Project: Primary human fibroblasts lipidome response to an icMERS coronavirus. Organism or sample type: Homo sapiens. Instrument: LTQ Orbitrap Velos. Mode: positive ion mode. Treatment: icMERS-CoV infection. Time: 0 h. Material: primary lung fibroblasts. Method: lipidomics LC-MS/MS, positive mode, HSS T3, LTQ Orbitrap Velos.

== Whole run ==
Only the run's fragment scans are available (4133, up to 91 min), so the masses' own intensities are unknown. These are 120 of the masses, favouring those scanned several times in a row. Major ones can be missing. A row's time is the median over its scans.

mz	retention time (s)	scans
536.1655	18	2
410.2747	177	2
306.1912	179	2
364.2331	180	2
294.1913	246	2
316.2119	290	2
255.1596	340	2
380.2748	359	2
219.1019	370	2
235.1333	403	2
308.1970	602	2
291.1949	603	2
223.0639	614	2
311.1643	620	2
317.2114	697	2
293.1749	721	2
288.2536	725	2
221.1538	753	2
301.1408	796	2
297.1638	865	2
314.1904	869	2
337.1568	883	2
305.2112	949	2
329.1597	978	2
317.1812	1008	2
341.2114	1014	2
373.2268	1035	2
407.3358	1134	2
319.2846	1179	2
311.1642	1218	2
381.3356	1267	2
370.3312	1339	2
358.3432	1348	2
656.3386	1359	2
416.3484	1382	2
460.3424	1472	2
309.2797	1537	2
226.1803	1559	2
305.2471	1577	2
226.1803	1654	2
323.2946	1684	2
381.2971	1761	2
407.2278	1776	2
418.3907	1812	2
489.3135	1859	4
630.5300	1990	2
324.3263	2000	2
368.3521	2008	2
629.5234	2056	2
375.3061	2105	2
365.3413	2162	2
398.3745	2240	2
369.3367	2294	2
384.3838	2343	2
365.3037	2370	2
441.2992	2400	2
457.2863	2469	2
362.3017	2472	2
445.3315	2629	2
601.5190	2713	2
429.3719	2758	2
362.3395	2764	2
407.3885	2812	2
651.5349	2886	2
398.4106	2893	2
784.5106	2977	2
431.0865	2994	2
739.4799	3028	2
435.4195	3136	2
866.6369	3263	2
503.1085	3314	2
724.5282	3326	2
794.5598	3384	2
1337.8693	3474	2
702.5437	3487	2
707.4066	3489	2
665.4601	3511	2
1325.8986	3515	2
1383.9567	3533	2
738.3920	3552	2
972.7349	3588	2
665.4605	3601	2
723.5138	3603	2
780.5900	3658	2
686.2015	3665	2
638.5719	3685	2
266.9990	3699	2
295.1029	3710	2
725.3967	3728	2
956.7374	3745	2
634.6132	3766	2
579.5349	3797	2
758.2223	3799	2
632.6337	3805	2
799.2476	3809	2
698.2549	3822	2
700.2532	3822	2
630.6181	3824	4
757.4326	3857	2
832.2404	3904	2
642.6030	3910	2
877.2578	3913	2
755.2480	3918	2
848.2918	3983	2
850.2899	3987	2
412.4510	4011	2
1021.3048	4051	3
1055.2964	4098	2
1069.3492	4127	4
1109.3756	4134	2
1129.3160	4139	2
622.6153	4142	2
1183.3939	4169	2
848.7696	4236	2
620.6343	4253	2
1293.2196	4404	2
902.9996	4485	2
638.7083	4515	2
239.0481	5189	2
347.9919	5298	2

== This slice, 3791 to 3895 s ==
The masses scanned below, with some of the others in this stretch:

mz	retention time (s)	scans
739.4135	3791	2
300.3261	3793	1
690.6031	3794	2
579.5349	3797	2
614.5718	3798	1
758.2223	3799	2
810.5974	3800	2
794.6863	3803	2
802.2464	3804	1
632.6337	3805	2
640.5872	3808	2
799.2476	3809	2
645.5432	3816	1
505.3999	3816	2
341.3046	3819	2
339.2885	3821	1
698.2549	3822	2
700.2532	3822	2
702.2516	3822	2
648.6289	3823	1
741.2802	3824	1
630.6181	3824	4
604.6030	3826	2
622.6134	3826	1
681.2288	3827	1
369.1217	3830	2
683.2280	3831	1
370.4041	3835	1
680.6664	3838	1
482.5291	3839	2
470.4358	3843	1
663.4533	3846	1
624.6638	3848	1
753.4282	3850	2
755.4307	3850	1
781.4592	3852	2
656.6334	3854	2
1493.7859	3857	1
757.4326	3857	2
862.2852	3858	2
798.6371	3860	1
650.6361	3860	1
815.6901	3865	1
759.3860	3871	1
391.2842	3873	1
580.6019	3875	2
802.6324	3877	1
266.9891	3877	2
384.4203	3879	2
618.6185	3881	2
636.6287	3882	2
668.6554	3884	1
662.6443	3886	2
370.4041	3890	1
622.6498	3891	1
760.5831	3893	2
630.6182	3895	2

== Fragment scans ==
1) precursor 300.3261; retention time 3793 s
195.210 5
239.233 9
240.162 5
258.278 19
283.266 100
Ion formula probably C19H42NO+. Much of the strong signal is not assigned to this ion.

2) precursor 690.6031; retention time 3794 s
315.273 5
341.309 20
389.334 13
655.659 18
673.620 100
Composition C43H80NO5+; not identified further. This scan alone may not settle the call. Much of the strong signal is not assigned to this ion.

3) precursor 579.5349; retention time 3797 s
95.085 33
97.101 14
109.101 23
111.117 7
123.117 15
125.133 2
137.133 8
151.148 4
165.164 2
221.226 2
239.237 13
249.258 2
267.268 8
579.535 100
Ion formula probably C37H71O4+.
Peaks: 95.085 C7H11+ | 97.101 C7H13+ | 109.101 C8H13+ | 111.117 C8H15+ | 123.117 C9H15+ | 125.133 C9H17+ | 137.133 C10H17+ | 151.148 C11H19+ | 165.164 C12H21+ | 221.226 C16H29+ | 239.237 C16H31O+ | 249.258 C18H33+ | 267.268 C18H35O+ | 579.535 C37H71O4+ precursor

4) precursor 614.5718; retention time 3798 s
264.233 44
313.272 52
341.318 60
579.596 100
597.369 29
Ion formula probably C37H76NO5+. Much of the strong signal is not assigned to this ion.

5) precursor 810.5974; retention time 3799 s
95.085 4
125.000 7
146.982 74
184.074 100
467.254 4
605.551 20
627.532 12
Ion formula probably C44H86NNaO8P+. This scan alone may not settle the call.
Peaks: 95.085 C7H11+ | 146.982 C2H5NaO4P+ | 467.254 C23H41NaO6P+

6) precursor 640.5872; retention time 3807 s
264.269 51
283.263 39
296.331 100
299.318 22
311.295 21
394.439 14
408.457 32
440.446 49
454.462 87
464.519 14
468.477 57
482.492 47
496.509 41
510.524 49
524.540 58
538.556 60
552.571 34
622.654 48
Composition C39H78NO5+; not identified further.
Peaks: 264.269 C18H34N+ | 283.263 C18H35O2+ | 296.331 C20H42N+ | 311.295 C20H39O2+ | 394.439 C27H56N+ | 408.457 C28H58N+ | 440.446 C28H58NO2+ | 454.462 C29H60NO2+ | 464.519 C32H66N+ | 468.477 C30H62NO2+ | 482.492 C31H64NO2+ | 496.509 C32H66NO2+ | 510.524 C33H68NO2+ | 524.540 C34H70NO2+ | 538.556 C35H72NO2+ | 552.571 C36H74NO2+ (loss of C3H4O3)

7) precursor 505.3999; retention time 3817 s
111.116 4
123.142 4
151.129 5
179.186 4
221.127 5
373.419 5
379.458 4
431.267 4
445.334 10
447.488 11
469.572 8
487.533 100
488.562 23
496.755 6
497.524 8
Ion formula probably C30H53N2O4+. This scan alone may not settle the call. Much of the strong signal is not assigned to this ion.

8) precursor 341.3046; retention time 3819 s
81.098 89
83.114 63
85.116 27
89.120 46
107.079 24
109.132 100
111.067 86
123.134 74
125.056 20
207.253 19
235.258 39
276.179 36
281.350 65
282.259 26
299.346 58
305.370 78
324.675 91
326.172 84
Composition C21H41O3+; not identified further. This scan alone may not settle the call. Much of the strong signal is not assigned to this ion.

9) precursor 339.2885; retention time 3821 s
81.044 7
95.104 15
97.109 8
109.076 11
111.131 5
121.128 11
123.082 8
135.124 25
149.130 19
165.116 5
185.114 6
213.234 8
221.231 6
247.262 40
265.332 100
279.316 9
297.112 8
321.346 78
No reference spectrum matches. No formula scored well. Small ions: 109.076 C6H9N2+, 81.044 C4H5N2+.

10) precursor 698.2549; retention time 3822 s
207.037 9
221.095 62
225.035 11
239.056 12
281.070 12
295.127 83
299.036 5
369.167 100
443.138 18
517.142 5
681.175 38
Reads as siloxane background ion. This scan alone may not settle the call.

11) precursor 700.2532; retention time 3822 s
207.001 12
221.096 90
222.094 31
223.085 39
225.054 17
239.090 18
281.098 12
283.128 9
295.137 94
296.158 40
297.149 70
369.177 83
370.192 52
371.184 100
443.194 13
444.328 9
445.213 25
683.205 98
Reads as siloxane background ion. This scan alone may not settle the call.

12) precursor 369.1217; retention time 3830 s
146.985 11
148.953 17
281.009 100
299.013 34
Reads as siloxane background ion. This scan alone may not settle the call.

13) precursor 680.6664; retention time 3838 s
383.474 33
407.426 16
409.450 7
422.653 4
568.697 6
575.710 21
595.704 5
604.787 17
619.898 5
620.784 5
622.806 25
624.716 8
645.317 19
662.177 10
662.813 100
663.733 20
Reads as inorganic or metal-containing ion.

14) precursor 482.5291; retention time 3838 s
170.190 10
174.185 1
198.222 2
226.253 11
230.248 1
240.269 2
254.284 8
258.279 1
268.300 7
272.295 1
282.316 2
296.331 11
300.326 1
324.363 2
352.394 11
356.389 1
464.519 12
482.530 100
C32H68NO+; most likely C32H67NO as [M+H]+. No structure assigned.
Peaks: 170.190 C11H24N+ | 174.185 C10H24NO+ | 198.222 C13H28N+ | 226.253 C15H32N+ | 230.248 C14H32NO+ | 240.269 C16H34N+ | 254.284 C17H36N+ | 258.279 C16H36NO+ | 268.300 C18H38N+ | 272.295 C17H38NO+ | 282.316 C19H40N+ | 296.331 C20H42N+ | 300.326 C19H42NO+ | 324.363 C22H46N+ | 352.394 C24H50N+ | 356.389 C23H50NO+ | 464.519 C32H66N+ (loss of H2O) | 482.530 C32H68NO+ precursor
Candidates for C32H67NO [M+H]+, with the chance of each: CCCCCCCCCCCCCCCCCC[NH+]([O-])CCCCCCCCCCCCCC (in silico) (0.07) | N,N-dihexadecylhydroxylamine, CCCCCCCCCCCCCCCCN(O)CCCCCCCCCCCCCCCC (0.06) | something else (0.87)

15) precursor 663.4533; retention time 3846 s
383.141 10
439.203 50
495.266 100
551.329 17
[M+H]+ of C42H63O4P; probably Tris(2,4-di-tert-butylphenyl)phosphate, CC(C)(C)c1ccc(OP(=O)(Oc2ccc(C(C)(C)C)cc2C(C)(C)C)Oc2ccc(C(C)(C)C)cc2C(C)(C)C)c(C(C)(C)C)c1 or a near isomer. Likely class: Organic phosphoric acids and derivatives.
Peaks: 383.141 C22H24O4P+ | 439.203 C26H32O4P+ | 495.266 C30H40O4P+ | 551.329 C34H48O4P+
Candidates for C42H63O4P [M+H]+, with the chance of each: Tris(2,4-di-tert-butylphenyl)phosphate, CC(C)(C)c1ccc(OP(=O)(Oc2ccc(C(C)(C)C)cc2C(C)(C)C)Oc2ccc(C(C)(C)C)cc2C(C)(C)C)c(C(C)(C)C)c1 (0.43) | tris(3,5-ditert-butylphenyl) phosphate, CC(C)(C)c1cc(OP(=O)(Oc2cc(C(C)(C)C)cc(C(C)(C)C)c2)Oc2cc(C(C)(C)C)cc(C(C)(C)C)c2)cc(C(C)(C)C)c1 (0.03) | something else (0.54)

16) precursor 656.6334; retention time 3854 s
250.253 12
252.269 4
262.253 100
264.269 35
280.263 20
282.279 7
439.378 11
Cer 44:3;O2, C44H83NO3, [M+H-H2O]+; ceramide by its class-specific fragments.
Peaks: 250.253 C17H32N+ | 252.269 C17H34N+ | 262.253 C18H32N+ | 264.269 C18H34N+ | 280.263 C18H34NO+ | 282.279 C18H36NO+

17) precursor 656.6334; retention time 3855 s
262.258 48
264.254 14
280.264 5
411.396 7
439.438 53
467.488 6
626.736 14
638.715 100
Composition C44H82NO2+; not identified further. This scan alone may not settle the call. Much of the strong signal is not assigned to this ion.

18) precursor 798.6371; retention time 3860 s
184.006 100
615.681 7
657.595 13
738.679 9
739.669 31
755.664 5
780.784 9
Ion formula probably C46H89NO7P+.

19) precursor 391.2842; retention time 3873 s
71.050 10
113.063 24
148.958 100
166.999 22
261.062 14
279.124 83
Ion formula probably C24H39O4+. This scan alone may not settle the call. Much of the strong signal is not assigned to this ion.

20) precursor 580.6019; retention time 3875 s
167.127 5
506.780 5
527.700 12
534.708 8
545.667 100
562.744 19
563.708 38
Ion formula probably C38H78NO2+. This scan alone may not settle the call. Much of the strong signal is not assigned to this ion.

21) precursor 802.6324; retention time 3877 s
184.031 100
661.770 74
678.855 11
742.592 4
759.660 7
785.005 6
C45H89NO8P+; most likely C45H88NO8P as [M+H]+. No structure assigned. Likely class: Glycerophospholipids.

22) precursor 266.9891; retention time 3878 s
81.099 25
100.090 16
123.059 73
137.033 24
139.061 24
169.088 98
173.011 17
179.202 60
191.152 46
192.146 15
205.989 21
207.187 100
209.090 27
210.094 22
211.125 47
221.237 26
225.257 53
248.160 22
Reads as inorganic or metal-containing ion. This scan alone may not settle the call.

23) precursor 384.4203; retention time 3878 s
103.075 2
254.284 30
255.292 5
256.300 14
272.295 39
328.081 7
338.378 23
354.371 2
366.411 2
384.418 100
Composition C25H54NO+; not identified further. Likely class: Organonitrogen compounds.
Peaks: 254.284 C17H36N+ | 256.300 C17H38N+ | 272.295 C17H38NO+ | 338.378 C23H48N+ (loss of C2H6O) | 354.371 C23H48NO+ (loss of C2H6) | 366.411 C25H52N+ (loss of H2O) | 384.418 C25H54NO+ precursor

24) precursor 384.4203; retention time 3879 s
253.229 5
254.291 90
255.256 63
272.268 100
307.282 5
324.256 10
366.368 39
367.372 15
Composition C25H54NO+; not identified further. This scan alone may not settle the call. Much of the strong signal is not assigned to this ion.

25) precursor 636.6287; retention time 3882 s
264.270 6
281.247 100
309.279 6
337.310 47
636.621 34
Composition C41H82NO3+; not identified further.
Peaks: 264.270 C18H34N+ | 281.247 C18H33O2+ | 309.279 C20H37O2+ | 337.310 C22H41O2+ | 636.621 C41H82NO3+ precursor

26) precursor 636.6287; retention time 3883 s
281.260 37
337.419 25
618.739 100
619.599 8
Ion formula probably C41H82NO3+. This scan alone may not settle the call. Much of the strong signal is not assigned to this ion.

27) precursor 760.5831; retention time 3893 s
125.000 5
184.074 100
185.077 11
Fragments are those of a phosphatidylcholine. Mass fits PC 34:1, C42H82NO8P, as [M+H]+. Sum composition; the individual chains are not resolved.
Peaks: 125.000 C2H6O4P+ | 184.074 C5H15NO4P+

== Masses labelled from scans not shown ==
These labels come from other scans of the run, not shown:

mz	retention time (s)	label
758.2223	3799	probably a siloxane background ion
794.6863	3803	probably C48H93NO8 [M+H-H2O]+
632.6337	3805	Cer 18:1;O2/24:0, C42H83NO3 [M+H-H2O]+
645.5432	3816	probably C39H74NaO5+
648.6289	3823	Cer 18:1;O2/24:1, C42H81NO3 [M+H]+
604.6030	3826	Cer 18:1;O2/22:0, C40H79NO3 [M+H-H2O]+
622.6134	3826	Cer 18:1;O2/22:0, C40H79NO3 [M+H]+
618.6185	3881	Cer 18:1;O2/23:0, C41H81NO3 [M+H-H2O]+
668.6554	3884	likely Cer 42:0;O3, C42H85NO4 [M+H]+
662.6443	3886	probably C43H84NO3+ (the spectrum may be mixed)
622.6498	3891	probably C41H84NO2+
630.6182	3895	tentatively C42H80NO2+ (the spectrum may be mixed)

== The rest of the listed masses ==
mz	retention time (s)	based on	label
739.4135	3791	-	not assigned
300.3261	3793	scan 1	tentatively C19H42NO+ (the spectrum may be mixed)
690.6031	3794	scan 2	probably C43H80NO5+ (the spectrum may be mixed)
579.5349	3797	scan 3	tentatively C37H71O4+
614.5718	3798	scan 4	tentatively C37H76NO5+ (the spectrum may be mixed)
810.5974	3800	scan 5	tentatively C44H86NNaO8P+
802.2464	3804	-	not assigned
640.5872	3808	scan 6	C39H78NO5+
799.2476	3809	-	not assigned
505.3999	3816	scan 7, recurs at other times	tentatively C30H53N2O4+ (the spectrum may be mixed) (perhaps background, or a peak's tail)
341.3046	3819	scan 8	probably C21H41O3+ (the spectrum may be mixed)
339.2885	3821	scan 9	not assigned
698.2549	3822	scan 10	probably a siloxane background ion
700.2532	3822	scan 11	probably a siloxane background ion
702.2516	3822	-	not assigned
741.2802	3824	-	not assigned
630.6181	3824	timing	probably [M+H-H2O]+ of the molecule that gives 648.6289 (Cer 18:1;O2/24:1)
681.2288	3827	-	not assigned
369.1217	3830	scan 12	probably a siloxane background ion
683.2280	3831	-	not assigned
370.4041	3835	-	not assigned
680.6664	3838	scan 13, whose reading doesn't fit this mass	not assigned
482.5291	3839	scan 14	probably C32H67NO [M+H]+
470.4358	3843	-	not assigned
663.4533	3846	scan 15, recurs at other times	likely Tris(2,4-di-tert-butylphenyl)phosphate or an isomer, C42H63O4P [M+H]+, usually a lab contaminant (perhaps background, or a peak's tail)
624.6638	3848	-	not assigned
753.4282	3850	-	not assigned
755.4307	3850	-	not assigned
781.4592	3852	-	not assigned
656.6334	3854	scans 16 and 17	Cer 44:3;O2, C44H83NO3 [M+H-H2O]+
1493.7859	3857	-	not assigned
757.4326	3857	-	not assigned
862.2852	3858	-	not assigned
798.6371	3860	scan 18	tentatively C46H89NO7P+
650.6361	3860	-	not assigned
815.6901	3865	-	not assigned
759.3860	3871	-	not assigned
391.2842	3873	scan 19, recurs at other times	tentatively C24H39O4+ (the spectrum may be mixed) (perhaps background, or a peak's tail)
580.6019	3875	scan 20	tentatively C38H78NO2+ (the spectrum may be mixed)
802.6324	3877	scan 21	probably C45H88NO8P [M+H]+
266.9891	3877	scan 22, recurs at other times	probably an inorganic or metal-containing ion (perhaps background, or a peak's tail)
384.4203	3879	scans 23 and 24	C25H54NO+
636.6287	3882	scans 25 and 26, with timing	probably [M+H]+ of the molecule that gives 618.6185 (Cer 18:1;O2/23:0)
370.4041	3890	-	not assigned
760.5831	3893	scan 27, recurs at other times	PC 34:1, C42H82NO8P [M+H]+ (perhaps background, or a peak's tail)

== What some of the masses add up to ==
- At 3823 s, 2 masses probably come from one molecule, Cer 18:1;O2/24:1 (C42H81NO3): 648.6289 [M+H]+ and 630.6181 [M+H-H2O]+.
- At 3881 s, 2 masses probably come from one molecule, Cer 18:1;O2/23:0 (C41H81NO3): 618.6185 [M+H-H2O]+ and 636.6287 [M+H]+.